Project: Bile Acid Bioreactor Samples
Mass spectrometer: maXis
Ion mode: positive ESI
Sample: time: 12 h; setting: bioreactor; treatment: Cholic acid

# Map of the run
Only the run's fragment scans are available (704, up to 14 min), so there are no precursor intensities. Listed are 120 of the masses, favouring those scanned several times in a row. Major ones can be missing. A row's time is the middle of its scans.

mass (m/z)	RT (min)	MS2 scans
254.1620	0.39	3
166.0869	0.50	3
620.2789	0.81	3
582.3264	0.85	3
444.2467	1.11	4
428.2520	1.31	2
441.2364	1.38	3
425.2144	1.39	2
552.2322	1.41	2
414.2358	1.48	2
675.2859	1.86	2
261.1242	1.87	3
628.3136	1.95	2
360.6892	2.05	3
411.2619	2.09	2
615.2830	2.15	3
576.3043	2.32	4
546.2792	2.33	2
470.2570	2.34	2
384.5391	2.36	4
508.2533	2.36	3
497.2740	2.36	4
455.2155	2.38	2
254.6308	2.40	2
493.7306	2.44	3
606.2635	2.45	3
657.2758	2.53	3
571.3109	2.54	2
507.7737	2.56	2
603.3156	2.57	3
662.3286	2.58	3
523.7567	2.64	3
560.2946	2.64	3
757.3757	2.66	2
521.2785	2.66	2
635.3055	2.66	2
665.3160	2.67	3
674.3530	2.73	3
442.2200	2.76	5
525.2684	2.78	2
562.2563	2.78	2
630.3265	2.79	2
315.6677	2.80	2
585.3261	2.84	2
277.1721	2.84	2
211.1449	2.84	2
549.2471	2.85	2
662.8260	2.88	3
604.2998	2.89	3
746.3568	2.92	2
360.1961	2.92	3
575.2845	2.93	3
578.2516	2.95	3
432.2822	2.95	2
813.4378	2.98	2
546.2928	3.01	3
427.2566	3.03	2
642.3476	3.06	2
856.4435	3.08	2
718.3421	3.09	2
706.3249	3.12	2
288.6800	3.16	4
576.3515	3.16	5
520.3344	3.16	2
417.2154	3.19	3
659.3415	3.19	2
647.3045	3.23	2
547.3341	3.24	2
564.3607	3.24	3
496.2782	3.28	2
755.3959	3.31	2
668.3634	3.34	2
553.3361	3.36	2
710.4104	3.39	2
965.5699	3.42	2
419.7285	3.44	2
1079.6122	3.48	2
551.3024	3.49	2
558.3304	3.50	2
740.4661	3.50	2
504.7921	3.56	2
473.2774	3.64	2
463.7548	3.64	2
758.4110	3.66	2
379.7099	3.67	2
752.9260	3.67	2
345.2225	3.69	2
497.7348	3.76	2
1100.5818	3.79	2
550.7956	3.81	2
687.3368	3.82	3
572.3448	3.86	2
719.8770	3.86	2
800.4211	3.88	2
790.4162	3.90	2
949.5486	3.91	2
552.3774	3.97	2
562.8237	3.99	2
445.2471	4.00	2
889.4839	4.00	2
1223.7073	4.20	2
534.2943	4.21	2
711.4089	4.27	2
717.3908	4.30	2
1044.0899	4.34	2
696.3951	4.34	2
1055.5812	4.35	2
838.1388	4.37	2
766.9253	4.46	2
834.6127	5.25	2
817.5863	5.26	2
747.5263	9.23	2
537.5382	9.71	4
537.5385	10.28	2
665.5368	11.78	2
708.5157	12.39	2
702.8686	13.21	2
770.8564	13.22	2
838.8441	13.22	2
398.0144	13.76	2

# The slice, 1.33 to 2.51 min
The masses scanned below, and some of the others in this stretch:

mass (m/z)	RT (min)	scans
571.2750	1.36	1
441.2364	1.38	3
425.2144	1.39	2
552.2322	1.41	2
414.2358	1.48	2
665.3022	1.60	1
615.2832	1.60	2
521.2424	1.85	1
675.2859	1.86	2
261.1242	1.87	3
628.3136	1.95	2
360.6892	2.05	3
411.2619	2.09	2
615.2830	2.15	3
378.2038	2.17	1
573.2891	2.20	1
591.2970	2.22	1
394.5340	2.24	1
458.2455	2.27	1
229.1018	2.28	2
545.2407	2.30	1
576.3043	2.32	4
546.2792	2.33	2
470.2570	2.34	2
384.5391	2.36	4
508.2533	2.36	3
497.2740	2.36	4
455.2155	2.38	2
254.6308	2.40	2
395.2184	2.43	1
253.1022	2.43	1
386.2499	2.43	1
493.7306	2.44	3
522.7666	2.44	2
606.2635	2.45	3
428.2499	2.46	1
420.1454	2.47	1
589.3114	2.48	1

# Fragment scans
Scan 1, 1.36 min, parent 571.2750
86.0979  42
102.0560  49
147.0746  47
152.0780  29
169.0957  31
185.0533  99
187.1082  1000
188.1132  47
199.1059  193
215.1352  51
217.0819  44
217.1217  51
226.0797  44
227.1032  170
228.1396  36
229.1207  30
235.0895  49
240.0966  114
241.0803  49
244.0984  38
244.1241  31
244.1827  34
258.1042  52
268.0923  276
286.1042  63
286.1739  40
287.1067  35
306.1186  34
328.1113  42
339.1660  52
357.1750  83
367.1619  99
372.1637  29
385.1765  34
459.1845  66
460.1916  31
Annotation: Best ion formula, uncertain: C29H39N4O8+. The call may need more than this one scan.
Peak formulas, by exact mass:
- 86.0979 C5H12N+
- 102.0560 C4H8NO2+
- 147.0746 C5H11N2O3+
- 187.1082 C8H15N2O3+
- 217.0819 C8H13N2O5+
- 217.1217 C14H17O2+
- 227.1032 C10H15N2O4+
- 240.0966 C10H14N3O4+
- 258.1042 C17H12N3+
- 268.0923 C11H14N3O5+
- 328.1113 C13H18N3O7+
- 339.1660 C15H23N4O5+
- 357.1750 C15H25N4O6+

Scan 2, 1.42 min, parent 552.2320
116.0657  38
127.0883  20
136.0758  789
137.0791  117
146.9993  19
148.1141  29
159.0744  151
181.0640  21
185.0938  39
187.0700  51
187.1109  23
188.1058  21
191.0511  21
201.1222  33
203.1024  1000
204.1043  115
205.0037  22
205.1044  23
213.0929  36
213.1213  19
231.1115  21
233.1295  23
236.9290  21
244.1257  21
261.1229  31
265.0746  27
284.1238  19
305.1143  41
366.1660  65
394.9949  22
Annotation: [M+H]+ of C24H33N5O10; a weak lead is CC(NC(=O)C(N)CC(=O)O)C(=O)NC(Cc1ccc(O)cc1)C(=O)N1CCCC1C(=O)NC(CO)C(=O)O or something close to it. Class: Polypeptides.
Peak formulas, by exact mass:
- 136.0758 C8H10NO+
- 203.1024 C8H15N2O4+
- 305.1143 C15H17N2O5+

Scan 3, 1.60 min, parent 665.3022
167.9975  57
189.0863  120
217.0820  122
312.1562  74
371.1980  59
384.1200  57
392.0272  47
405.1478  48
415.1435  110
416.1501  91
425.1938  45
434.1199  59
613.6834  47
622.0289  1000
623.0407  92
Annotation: C26H45N6O14+; most likely C26H44N6O14 as [M+H]+. No structure assigned. Some main peaks are unassigned, so the spectrum may be mixed.

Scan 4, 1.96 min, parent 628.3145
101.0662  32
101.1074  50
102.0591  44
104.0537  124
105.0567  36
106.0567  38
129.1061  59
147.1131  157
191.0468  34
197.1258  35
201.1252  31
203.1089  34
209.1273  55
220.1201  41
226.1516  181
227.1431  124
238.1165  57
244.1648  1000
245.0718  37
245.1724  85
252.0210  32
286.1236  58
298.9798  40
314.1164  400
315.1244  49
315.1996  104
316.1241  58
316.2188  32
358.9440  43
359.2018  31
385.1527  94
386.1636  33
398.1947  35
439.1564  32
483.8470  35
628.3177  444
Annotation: C27H46N7O8S+; most likely C27H45N7O8S as [M+H]+. No structure assigned.
Chance of each structure for C27H45N7O8S [M+H]+:
- 19% CSCCC(NC(=O)C(C)NC(=O)C1CCC(=O)N1)C(=O)NC(C)C(=O)N1CCCC1C(=O)NC(CCCCN)C(=O)O (in silico)
- 81% not listed
Peak formulas, by exact mass:
- 101.1074 C5H13N2+
- 104.0537 C4H10NS+
- 147.1131 C6H15N2O2+
- 209.1273 C11H17N2O2+
- 226.1516 C6H20N5O4+
- 227.1431 C16H19O+
- 244.1648 C11H22N3O3+
- 628.3177 C27H46N7O8S+ (precursor)

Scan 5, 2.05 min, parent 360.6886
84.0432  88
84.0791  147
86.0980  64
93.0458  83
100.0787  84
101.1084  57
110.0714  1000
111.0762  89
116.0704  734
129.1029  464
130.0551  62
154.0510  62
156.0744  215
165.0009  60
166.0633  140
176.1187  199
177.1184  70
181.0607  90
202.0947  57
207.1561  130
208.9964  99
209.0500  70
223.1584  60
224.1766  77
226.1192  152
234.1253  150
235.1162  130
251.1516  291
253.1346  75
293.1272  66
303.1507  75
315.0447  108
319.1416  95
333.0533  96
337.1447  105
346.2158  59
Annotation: Low-mass fragments fit 116.0704 C5H10NO2+, 101.1084 C5H13N2+, 86.0980 C5H12N+, 84.0791 C5H10N+.

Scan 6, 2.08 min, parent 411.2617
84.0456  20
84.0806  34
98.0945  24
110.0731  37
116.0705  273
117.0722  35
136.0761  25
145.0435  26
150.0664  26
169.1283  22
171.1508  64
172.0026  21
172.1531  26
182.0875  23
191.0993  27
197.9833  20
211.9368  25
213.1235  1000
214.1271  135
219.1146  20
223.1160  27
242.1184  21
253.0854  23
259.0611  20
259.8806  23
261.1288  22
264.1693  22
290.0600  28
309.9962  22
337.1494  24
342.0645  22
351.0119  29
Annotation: [M+H]+ of C20H34N4O5; probably CC(C)C(N)C(=O)NC(C(=O)N1CCCC1C(=O)N1CCCC1C(=O)O)C(C)C or a near isomer.
Peak formulas, by exact mass:
- 116.0705 C5H10NO2+
- 171.1508 C9H19N2O+
- 213.1235 C10H17N2O3+

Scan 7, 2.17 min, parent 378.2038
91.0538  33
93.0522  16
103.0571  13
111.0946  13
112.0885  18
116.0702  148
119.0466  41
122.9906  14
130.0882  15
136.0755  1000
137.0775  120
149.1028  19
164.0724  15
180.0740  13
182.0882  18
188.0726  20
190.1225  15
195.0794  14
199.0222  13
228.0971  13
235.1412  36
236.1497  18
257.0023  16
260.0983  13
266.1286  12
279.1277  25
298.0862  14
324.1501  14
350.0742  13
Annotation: [M+H]+ of C19H27N3O5; probably Tyr-Val-Pro, CC(C)C(NC(=O)C(N)Cc1ccc(O)cc1)C(=O)N1CCCC1C(=O)O or a near isomer.
Peak formulas, by exact mass:
- 116.0702 C5H10NO2+
- 119.0466 C3H7N2O3+
- 136.0755 C8H10NO+

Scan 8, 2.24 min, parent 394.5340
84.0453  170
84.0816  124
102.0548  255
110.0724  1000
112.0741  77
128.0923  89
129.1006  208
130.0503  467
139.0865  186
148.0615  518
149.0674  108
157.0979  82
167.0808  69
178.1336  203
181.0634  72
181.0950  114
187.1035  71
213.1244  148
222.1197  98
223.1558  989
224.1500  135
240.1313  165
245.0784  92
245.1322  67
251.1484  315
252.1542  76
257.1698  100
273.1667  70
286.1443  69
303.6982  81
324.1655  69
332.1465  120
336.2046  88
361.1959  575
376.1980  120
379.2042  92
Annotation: Low-mass fragments fit 102.0548 C4H8NO2+, 84.0816 C5H10N+, 84.0453 C4H6NO+. Often a marker: 84.0453 (glutamate or glutamine fragment); isomers are possible.

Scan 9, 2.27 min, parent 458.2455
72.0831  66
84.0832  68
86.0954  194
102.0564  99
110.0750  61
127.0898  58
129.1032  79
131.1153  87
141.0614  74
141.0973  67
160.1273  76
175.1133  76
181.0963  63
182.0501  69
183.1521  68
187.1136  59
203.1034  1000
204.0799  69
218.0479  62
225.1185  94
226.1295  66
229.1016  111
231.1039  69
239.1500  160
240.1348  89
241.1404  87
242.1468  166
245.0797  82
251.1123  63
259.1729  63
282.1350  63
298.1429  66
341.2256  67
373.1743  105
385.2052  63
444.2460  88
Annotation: Low-mass fragments fit 102.0564 C4H8NO2+, 86.0954 C5H12N+. Often a marker: 86.0954 (leucine or isoleucine immonium); isomers are possible.

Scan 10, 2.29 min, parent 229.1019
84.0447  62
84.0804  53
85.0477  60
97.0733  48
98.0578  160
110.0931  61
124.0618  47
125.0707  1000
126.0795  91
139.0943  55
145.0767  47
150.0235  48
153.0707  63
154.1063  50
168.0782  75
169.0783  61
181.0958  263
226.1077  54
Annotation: C10H17N2O2S+; most likely C10H16N2O2S as [M+H]+. No structure assigned. This scan alone may not settle the call.
Chance of each structure for C10H16N2O2S [M+H]+:
- 47% cyclo(methionylpropyl), CSCCC1NC(=O)C2CCCN2C1=O
- 53% not listed
Peak formulas, by exact mass:
- 84.0447 C4H6NO+
- 84.0804 C5H10N+
- 125.0707 C6H9N2O+
- 145.0767 C9H9N2+
- 153.0707 C4H13N2O2S+ loss of C6H4
- 169.0783 C8H13N2S+ loss of C2H4O2
- 181.0958 C9H13N2O2+ loss of CH4S

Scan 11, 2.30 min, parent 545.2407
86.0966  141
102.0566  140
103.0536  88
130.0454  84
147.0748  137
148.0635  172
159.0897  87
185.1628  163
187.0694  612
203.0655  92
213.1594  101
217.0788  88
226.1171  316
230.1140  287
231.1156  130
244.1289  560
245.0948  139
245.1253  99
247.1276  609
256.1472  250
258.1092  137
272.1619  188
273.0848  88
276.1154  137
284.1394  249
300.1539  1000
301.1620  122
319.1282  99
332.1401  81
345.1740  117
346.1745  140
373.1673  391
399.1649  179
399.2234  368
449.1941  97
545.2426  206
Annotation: Best ion formula, uncertain: C23H37N4O11+. This ion alone may not settle the call.
Peak formulas, by exact mass:
- 86.0966 C5H12N+
- 102.0566 C4H8NO2+
- 103.0536 C8H7+
- 147.0748 C5H11N2O3+
- 185.1628 C10H21N2O+
- 203.0655 C7H11N2O5+
- 213.1594 C11H21N2O2+
- 226.1171 C10H16N3O3+
- 230.1140 C9H16N3O4+
- 244.1289 C10H18N3O4+
- 245.1253 C9H17N4O4+
- 247.1276 C10H19N2O5+
- 258.1092 C10H16N3O5+
- 276.1154 C17H14N3O+
- 284.1394 C16H18N3O2+
- 300.1539 C13H22N3O5+
- 449.1941 C22H29N2O8+
- 545.2426 C23H37N4O11+ (precursor)

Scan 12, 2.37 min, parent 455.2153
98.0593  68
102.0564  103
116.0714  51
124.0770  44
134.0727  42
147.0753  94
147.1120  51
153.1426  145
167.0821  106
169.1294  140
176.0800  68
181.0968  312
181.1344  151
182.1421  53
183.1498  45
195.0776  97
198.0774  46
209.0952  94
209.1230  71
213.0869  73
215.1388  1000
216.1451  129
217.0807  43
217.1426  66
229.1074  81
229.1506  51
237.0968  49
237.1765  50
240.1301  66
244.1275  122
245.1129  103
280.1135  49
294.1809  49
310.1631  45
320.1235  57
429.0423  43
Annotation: C20H31N4O8+; most likely C20H30N4O8 as [M+H]+. No structure assigned. This scan alone may not settle the call.
Chance of each structure for C20H30N4O8 [M+H]+:
- 13% CC(C)C(NC(=O)C1CCCN1C(=O)C(CCC(=O)O)NC(=O)C1CCC(=O)N1)C(=O)O (in silico)
- 87% not listed
Peak formulas, by exact mass:
- 98.0593 C5H8NO+
- 102.0564 C4H8NO2+
- 116.0714 C5H10NO2+
- 124.0770 C7H10NO+
- 147.0753 C5H11N2O3+
- 147.1120 C6H15N2O2+
- 167.0821 C8H11N2O2+
- 176.0800 C9H10N3O+
- 181.0968 C9H13N2O2+
- 181.1344 C10H17N2O+
- 183.1498 C10H19N2O+
- 195.0776 C9H11N2O3+
- 198.0774 C9H12NO4+
- 209.0952 C15H13O+
- 209.1230 C6H17N4O4+
- 213.0869 C9H13N2O4+
- 215.1388 C10H19N2O3+
- 217.0807 C8H13N2O5+
- 244.1275 C10H18N3O4+
- 245.1129 C10H17N2O5+
- 280.1135 C9H18N3O7+
- 294.1809 C15H24N3O3+
- 320.1235 C15H18N3O5+

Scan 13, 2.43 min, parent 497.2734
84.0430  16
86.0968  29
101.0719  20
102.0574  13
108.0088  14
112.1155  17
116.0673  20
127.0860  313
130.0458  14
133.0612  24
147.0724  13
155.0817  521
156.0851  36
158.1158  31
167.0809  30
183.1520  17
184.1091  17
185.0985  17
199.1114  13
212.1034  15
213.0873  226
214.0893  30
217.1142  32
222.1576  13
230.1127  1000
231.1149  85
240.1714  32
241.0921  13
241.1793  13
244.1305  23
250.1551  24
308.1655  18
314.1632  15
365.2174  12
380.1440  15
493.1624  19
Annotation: [M+H]+ of C22H36N6O7; a weak lead is CCC(C)C(NC(=O)C1CCCN1C(=O)CN)C(=O)N1CCCC1C(=O)NC(CC(N)=O)C(=O)O or something close to it.
Peak formulas, by exact mass:
- 127.0860 C6H11N2O+
- 155.0817 C7H11N2O2+
- 230.1127 C9H16N3O4+

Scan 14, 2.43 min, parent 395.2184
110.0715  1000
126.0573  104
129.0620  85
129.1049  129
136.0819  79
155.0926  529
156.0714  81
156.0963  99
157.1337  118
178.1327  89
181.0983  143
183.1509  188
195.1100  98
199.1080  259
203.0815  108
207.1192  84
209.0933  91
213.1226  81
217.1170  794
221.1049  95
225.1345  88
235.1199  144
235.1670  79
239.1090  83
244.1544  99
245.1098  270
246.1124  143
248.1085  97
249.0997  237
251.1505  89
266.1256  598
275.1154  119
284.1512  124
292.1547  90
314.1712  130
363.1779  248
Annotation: Unassigned.

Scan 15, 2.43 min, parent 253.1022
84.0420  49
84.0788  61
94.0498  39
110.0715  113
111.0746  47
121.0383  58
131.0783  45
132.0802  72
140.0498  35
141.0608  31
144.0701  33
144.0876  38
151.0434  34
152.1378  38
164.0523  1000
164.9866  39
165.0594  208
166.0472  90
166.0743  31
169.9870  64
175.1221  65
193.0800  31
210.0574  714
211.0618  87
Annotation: C12H17N2O2S+; most likely C12H16N2O2S as [M+H]+. No structure assigned.
Peak formulas, by exact mass:
- 121.0383 C6H5N2O+
- 132.0802 C9H10N+
- 164.0523 C9H10NS+ loss of C3H7NO2
- 175.1221 C11H15N2+ loss of CH2O2S
- 210.0574 C10H12NO2S+ loss of C2H5N

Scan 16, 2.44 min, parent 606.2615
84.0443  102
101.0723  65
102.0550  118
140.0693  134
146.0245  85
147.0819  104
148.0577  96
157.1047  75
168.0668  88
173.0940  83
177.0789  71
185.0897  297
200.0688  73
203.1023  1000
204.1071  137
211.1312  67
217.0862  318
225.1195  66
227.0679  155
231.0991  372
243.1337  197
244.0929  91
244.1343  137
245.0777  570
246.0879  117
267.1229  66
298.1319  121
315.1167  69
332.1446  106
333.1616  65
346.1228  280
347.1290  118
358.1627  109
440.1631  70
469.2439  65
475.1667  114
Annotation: C24H40N5O13+; most likely C24H39N5O13 as [M+H]+. No structure assigned. This scan alone may not settle the call.
Peak formulas, by exact mass:
- 84.0443 C4H6NO+
- 101.0723 C4H9N2O+
- 102.0550 C4H8NO2+
- 147.0819 C10H11O+
- 168.0668 C8H10NO3+
- 203.1023 C8H15N2O4+
- 217.0862 C13H13O3+
- 225.1195 C6H17N4O5+
- 243.1337 C11H19N2O4+
- 244.0929 C9H14N3O5+
- 244.1343 C15H18NO2+
- 245.0777 C9H13N2O6+
- 246.0879 C12H12N3O3+
- 358.1627 C15H24N3O7+
- 469.2439 C19H37N2O11+

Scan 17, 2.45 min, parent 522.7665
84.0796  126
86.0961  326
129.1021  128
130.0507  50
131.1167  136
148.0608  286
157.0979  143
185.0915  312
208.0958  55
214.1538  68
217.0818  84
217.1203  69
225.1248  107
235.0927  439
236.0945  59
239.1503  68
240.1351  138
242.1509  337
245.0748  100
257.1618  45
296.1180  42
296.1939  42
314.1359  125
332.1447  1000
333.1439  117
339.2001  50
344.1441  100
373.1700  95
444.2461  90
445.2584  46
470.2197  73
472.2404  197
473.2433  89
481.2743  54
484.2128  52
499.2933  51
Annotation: Low-mass fragments fit 86.0961 C5H12N+, 84.0796 C5H10N+. Often a marker: 86.0961 (leucine or isoleucine immonium); isomers are possible.

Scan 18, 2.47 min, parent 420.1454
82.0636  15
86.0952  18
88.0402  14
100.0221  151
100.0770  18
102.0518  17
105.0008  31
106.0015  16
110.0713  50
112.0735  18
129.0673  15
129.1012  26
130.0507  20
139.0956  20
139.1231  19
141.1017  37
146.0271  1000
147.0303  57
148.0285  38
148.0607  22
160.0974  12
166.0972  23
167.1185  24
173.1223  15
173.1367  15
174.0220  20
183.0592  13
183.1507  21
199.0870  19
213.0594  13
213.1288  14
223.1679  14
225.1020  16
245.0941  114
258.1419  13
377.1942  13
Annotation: C16H26N3O8S+; most likely C16H25N3O8S as [M+H]+. No structure assigned.
Peak formulas, by exact mass:
- 100.0221 C4H6NS+
- 110.0713 C5H8N3+
- 146.0271 C5H8NO2S+

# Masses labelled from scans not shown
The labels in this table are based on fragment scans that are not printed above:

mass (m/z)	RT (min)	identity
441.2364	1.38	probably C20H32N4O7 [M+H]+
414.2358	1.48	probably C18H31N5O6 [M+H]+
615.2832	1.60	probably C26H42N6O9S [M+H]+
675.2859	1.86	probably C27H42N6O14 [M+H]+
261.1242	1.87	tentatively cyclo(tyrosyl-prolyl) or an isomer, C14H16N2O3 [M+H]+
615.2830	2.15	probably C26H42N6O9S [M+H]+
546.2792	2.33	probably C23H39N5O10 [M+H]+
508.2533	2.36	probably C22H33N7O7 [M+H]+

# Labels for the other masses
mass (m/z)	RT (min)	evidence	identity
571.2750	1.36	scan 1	tentatively C29H39N4O8+
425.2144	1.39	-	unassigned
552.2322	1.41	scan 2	tentatively CC(NC(=O)C(N)CC(=O)O)C(=O)NC(Cc1ccc(O)cc1)C(=O)N1CCCC1C(=O)NC(CO)C(=O)O or an isomer, C24H33N5O10 [M+H]+
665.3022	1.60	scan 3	probably C26H44N6O14 [M+H]+ (the spectrum may be mixed)
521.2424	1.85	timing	probably [2M+H]+ of the molecule that gives 261.1242 (tentatively cyclo(tyrosyl-prolyl) or an isomer)
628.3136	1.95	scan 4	probably C27H45N7O8S [M+H]+
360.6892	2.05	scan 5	unassigned
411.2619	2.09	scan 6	likely CC(C)C(N)C(=O)NC(C(=O)N1CCCC1C(=O)N1CCCC1C(=O)O)C(C)C or an isomer, C20H34N4O5 [M+H]+
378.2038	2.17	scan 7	likely Tyr-Val-Pro or an isomer, C19H27N3O5 [M+H]+
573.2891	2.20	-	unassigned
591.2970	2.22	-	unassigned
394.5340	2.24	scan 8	unassigned
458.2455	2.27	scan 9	unassigned
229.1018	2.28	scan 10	probably C10H16N2O2S [M+H]+
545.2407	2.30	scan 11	tentatively C23H37N4O11+
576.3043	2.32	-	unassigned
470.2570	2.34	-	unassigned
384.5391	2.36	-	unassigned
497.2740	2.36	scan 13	tentatively CCC(C)C(NC(=O)C1CCCN1C(=O)CN)C(=O)N1CCCC1C(=O)NC(CC(N)=O)C(=O)O or an isomer, C22H36N6O7 [M+H]+
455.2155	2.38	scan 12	probably C20H30N4O8 [M+H]+
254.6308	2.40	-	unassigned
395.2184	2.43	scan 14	unassigned
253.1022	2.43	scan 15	probably C12H16N2O2S [M+H]+
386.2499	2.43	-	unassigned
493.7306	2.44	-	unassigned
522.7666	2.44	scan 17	unassigned
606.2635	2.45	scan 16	probably C24H39N5O13 [M+H]+
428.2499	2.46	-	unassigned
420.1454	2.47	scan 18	probably C16H25N3O8S [M+H]+
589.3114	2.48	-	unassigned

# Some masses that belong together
- At 1.87 min, 2 masses probably come from one molecule, tentatively cyclo(tyrosyl-prolyl) or an isomer (C14H16N2O3): 261.1242 [M+H]+ and 521.2424 [2M+H]+.